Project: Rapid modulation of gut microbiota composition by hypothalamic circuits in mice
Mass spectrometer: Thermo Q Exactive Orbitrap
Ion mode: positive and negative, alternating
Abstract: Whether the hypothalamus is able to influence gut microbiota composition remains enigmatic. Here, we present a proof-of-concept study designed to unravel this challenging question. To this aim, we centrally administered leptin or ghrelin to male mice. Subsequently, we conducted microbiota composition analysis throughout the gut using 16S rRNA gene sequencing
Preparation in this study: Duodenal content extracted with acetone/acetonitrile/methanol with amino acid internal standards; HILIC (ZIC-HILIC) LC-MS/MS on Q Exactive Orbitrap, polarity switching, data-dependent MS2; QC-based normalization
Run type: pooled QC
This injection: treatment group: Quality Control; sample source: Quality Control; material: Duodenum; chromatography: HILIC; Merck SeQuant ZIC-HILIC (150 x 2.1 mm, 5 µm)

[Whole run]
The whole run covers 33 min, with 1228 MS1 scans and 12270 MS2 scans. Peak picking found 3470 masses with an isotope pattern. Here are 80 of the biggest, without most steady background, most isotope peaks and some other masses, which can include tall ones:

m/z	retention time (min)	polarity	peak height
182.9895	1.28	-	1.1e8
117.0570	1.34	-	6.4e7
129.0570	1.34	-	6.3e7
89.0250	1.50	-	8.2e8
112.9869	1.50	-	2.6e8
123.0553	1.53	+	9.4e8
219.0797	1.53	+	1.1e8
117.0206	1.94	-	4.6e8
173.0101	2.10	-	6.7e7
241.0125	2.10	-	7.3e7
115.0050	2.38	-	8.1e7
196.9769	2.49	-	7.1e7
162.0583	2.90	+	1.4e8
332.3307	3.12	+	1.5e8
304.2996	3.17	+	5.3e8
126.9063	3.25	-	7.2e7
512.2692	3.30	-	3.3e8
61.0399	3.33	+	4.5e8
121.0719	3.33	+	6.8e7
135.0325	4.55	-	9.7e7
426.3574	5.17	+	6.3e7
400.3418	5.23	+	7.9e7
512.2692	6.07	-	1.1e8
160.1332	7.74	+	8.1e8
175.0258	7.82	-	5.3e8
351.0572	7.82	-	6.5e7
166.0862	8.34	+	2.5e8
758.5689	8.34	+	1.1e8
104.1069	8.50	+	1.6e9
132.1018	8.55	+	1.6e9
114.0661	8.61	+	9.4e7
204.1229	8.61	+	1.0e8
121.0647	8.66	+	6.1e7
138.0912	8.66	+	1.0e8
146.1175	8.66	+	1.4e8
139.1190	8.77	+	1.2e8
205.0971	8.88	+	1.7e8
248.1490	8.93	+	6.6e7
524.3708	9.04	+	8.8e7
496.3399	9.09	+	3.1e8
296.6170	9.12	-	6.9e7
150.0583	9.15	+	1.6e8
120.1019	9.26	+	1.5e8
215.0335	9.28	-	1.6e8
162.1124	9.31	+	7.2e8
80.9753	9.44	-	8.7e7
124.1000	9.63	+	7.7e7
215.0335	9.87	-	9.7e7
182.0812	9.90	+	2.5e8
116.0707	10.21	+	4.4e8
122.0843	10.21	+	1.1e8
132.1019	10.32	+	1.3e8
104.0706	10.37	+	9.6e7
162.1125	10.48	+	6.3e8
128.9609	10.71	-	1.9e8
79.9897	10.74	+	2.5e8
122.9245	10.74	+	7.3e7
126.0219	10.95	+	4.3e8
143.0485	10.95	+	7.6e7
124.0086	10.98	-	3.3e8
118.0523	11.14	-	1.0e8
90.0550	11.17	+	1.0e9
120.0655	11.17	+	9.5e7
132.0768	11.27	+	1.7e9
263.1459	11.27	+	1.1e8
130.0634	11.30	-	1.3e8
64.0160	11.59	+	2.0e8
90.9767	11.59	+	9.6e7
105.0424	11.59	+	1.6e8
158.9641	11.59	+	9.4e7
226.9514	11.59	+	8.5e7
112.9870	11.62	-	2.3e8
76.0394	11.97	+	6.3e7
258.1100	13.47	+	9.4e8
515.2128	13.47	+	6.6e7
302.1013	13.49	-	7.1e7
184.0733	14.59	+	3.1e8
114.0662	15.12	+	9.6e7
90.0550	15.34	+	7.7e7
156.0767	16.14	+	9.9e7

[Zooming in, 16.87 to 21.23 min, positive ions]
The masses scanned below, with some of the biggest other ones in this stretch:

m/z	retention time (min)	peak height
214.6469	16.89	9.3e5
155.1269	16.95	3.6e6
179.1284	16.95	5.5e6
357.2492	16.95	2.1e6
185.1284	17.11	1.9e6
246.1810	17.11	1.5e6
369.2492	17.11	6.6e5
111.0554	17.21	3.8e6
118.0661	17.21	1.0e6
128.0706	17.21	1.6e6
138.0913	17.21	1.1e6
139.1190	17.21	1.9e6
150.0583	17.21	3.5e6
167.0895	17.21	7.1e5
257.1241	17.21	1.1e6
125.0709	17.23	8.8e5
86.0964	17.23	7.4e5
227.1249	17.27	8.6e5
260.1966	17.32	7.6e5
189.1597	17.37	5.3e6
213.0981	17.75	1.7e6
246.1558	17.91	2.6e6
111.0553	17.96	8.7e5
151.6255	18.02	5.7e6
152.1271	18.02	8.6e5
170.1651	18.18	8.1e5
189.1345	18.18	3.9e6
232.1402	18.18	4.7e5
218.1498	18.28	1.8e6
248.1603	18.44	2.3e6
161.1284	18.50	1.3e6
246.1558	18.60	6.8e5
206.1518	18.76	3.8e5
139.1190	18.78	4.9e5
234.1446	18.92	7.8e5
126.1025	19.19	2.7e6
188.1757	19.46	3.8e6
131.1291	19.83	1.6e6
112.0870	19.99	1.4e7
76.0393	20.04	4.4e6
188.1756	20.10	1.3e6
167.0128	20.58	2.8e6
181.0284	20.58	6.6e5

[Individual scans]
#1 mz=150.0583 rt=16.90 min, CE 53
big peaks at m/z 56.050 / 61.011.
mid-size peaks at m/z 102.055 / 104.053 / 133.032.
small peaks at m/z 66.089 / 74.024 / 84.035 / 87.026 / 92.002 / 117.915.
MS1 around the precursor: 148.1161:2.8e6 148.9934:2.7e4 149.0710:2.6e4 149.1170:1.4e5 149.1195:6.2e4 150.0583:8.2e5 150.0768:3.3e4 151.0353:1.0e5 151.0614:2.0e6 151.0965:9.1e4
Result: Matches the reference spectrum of Methionine. Formula C5H11NO2S, ion [M+H]+, structure CSCCC(N)C(=O)O.
Peak assignments:
  m/z 56.050 C3H6N+
  m/z 61.011 C2H5S+
  m/z 74.024 C2H4NO2+
  m/z 87.026 C4H7S+
  m/z 102.055 C4H8NO2+
  m/z 104.053 C4H10NS+
  m/z 133.032 C5H9O2S+

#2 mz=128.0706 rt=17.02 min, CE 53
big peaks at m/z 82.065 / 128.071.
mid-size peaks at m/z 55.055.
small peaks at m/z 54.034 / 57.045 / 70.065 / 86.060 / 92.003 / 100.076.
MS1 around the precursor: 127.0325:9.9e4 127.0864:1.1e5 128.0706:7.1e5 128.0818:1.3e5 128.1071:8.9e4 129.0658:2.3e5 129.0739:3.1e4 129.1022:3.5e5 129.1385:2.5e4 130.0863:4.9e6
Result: The ion is C6H10NO2+.
Peak assignments:
  m/z 54.034 C3H4N+
  m/z 55.055 C4H7+
  m/z 70.065 C4H8N+
  m/z 82.065 C5H8N+
  m/z 86.060 C4H8NO+
  m/z 100.076 C5H10NO+
  m/z 128.071 precursor

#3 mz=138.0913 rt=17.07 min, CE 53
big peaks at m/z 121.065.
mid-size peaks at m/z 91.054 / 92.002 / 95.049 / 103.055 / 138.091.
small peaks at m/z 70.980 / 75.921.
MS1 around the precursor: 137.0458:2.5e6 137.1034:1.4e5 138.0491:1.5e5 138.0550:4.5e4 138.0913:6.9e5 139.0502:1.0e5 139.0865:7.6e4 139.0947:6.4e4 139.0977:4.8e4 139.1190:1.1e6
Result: The ion is C8H12NO+. Likely class: Benzene and substituted derivatives.
Peak assignments:
  m/z 91.054 C7H7+
  m/z 95.049 C6H7O+
  m/z 103.055 C8H7+
  m/z 121.065 C8H9O+
  m/z 138.091 precursor

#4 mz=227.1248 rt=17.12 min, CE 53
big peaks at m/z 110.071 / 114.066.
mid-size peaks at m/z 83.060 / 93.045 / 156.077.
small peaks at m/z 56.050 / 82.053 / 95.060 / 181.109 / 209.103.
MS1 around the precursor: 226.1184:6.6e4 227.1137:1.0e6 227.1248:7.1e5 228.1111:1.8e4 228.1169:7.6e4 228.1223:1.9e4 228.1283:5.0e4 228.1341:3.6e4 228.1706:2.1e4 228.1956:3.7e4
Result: The ion is C8H15N6O2+.
Peak assignments:
  m/z 56.050 C3H6N+
  m/z 83.060 C4H7N2+
  m/z 93.045 C5H5N2+
  m/z 95.060 C5H7N2+
  m/z 110.071 C5H8N3+
  m/z 114.066 C4H8N3O+
  m/z 156.077 C6H10N3O2+

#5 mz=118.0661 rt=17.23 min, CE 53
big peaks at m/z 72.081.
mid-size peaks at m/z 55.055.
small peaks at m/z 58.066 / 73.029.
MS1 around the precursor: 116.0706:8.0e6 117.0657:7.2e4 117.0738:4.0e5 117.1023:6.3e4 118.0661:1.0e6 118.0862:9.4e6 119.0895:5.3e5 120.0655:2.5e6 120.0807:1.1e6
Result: Formula: undetermined. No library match. The spectrum may be mixed.

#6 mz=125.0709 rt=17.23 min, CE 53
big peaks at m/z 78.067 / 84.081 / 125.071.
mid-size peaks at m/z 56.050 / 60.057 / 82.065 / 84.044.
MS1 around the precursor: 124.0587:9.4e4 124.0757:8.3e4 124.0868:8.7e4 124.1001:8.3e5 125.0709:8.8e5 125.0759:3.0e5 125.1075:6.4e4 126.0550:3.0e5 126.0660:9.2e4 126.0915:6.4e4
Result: The ion is C6H9N2O+.

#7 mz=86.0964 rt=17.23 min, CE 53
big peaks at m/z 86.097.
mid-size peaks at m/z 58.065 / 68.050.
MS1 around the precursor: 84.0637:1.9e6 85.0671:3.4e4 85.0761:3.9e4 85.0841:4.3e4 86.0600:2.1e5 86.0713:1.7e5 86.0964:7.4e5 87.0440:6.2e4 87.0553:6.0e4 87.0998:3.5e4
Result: Ion C5H12N+, likely [M+H]+ of C5H11N; structure open. This scan alone may not settle the call.
Ranked candidates for C5H11N [M+H]+:
  Piperidine, C1CCNCC1: 0.32
  none of these: 0.68
Peak assignments:
  m/z 58.065 C3H8N+
  m/z 86.097 precursor

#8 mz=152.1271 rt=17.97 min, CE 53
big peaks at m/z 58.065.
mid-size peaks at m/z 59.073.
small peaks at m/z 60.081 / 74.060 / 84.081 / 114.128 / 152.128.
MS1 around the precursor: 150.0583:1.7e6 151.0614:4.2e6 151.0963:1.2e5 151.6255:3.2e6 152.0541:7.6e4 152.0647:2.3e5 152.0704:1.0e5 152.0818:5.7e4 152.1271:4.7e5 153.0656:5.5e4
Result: Fragments with one fitting formula: 114.128 C7H16N+, 60.081 C3H10N+. Formula: undetermined. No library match. The spectrum may be mixed.

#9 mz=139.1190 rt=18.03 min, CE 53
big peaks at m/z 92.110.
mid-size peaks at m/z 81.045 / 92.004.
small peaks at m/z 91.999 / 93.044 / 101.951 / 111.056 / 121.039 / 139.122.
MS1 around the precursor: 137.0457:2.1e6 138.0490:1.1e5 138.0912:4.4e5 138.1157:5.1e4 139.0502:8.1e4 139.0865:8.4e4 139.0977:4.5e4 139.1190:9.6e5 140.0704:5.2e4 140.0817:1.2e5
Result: Formula: undetermined. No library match.

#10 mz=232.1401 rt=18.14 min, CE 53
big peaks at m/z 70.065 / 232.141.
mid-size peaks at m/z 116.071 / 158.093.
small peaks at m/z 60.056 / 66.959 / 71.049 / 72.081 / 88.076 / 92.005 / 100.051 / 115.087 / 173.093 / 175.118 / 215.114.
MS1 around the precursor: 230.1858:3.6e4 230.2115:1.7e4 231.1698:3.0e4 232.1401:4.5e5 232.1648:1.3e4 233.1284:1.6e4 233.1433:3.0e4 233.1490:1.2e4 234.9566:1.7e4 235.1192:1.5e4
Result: Tentatively Gly-Arg, N=C(N)NCCCC(NC(=O)CN)C(=O)O or a related isomer (C8H17N5O3, [M+H]+). Likely class: Carboxylic acids and derivatives.
Peak assignments:
  m/z 70.065 C4H8N+
  m/z 71.049 C4H7O+
  m/z 72.081 C4H10N+
  m/z 88.076 C4H10NO+
  m/z 100.051 C3H6N3O+
  m/z 115.087 C5H11N2O+
  m/z 116.071 C5H10NO2+
  m/z 158.093 C6H12N3O2+
  m/z 173.093 C7H13N2O3+
  m/z 175.118 C6H15N4O2+
  m/z 215.114 C8H15N4O3+
  m/z 232.141 precursor

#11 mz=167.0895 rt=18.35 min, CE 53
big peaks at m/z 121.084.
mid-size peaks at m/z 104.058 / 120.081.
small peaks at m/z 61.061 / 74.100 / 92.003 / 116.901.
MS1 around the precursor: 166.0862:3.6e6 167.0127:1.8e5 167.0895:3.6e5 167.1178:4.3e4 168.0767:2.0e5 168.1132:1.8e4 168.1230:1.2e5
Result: The ion is C9H12NO2+. What was isolated is the M+1 isotope of that ion.

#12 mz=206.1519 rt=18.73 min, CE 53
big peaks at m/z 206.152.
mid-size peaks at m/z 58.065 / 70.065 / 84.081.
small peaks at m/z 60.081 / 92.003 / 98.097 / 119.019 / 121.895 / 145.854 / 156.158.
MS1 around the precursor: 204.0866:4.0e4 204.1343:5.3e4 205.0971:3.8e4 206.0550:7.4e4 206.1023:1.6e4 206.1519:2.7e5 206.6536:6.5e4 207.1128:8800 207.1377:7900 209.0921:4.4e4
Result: Fragments with one fitting formula: 98.097 C6H12N+, 84.081 C5H10N+, 70.065 C4H8N+, 60.081 C3H10N+, 58.065 C3H8N+. Often a marker: 84.081 (lysine or pipecolate immonium), 70.065 (proline immonium); isomers are possible. Formula: undetermined. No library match.

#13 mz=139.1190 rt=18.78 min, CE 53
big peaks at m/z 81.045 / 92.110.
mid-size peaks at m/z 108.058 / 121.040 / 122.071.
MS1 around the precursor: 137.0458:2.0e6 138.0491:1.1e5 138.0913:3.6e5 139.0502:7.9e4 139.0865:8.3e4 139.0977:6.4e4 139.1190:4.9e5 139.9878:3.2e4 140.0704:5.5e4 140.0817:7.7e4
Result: Formula: undetermined. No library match.

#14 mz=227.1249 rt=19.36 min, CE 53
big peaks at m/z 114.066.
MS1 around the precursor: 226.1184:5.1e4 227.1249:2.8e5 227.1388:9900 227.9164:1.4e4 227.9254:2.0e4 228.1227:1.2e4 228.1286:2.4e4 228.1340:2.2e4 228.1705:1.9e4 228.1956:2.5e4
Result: The ion is C8H15N6O2+. This scan alone may not settle the call.
Peak assignments:
  m/z 114.066 C4H8N3O+

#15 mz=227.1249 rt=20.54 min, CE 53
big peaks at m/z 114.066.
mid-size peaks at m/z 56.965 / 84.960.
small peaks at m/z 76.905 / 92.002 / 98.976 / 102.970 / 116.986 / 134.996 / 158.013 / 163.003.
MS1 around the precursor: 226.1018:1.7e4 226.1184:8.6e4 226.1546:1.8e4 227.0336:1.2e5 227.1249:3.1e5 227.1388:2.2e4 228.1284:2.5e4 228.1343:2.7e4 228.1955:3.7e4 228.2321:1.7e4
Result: Tentatively Creatinine, CN1CC(=O)NC1=N (C4H7N3O, [2M+H]+). This ion alone may not settle the call.
Peak assignments:
  m/z 114.066 C4H8N3O+

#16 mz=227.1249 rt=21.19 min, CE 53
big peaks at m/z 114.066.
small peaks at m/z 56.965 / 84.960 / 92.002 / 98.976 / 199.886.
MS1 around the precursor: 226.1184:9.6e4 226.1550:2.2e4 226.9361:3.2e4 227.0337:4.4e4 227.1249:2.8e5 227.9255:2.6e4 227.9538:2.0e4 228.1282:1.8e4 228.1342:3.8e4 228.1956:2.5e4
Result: The ion is C8H15N6O2+. This scan alone may not settle the call.
Peak assignments:
  m/z 114.066 C4H8N3O+

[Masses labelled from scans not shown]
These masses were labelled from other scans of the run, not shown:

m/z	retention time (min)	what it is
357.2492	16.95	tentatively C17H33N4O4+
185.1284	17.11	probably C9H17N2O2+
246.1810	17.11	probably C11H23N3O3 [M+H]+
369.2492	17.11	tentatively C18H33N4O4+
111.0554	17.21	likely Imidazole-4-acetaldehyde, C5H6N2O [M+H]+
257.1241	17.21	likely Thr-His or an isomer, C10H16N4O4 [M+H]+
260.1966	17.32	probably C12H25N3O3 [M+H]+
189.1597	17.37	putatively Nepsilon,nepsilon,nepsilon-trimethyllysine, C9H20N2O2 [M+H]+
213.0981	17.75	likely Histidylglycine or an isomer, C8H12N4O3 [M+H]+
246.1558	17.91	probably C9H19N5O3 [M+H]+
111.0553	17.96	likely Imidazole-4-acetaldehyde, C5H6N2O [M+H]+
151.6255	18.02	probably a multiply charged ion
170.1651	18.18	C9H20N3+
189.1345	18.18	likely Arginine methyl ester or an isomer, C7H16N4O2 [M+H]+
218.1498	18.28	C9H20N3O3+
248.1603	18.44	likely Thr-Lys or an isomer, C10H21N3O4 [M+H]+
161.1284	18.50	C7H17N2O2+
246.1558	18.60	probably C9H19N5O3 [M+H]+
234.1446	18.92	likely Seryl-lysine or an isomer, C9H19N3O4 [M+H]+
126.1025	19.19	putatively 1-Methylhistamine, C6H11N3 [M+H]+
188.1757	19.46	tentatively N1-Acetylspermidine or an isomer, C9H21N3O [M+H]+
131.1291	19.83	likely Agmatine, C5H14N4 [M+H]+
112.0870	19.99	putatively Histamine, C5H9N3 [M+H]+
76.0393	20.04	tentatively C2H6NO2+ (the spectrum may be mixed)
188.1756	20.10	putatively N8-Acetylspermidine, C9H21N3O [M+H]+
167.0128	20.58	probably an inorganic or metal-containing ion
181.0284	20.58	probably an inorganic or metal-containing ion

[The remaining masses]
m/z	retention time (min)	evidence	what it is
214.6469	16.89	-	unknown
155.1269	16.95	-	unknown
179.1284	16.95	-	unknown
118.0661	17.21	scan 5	unknown
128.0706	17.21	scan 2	C6H10NO2+
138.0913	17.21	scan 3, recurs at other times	C8H12NO+ (perhaps background, or a peak's tail)
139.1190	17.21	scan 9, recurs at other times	unknown (perhaps background, or a peak's tail)
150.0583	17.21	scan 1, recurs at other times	putatively Methionine, C5H11NO2S [M+H]+ (perhaps background, or a peak's tail)
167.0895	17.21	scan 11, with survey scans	probably an isotope peak of 166.0862
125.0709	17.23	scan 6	probably C6H9N2O+
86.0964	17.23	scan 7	probably C5H11N [M+H]+
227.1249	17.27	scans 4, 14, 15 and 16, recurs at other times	tentatively Creatinine, C4H7N3O [2M+H]+ (perhaps background, or a peak's tail)
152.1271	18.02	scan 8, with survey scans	probably an isotope peak of 151.6255
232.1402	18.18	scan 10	tentatively Gly-Arg or an isomer, C8H17N5O3 [M+H]+
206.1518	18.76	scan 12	unknown
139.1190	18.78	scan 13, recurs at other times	unknown (perhaps background, or a peak's tail)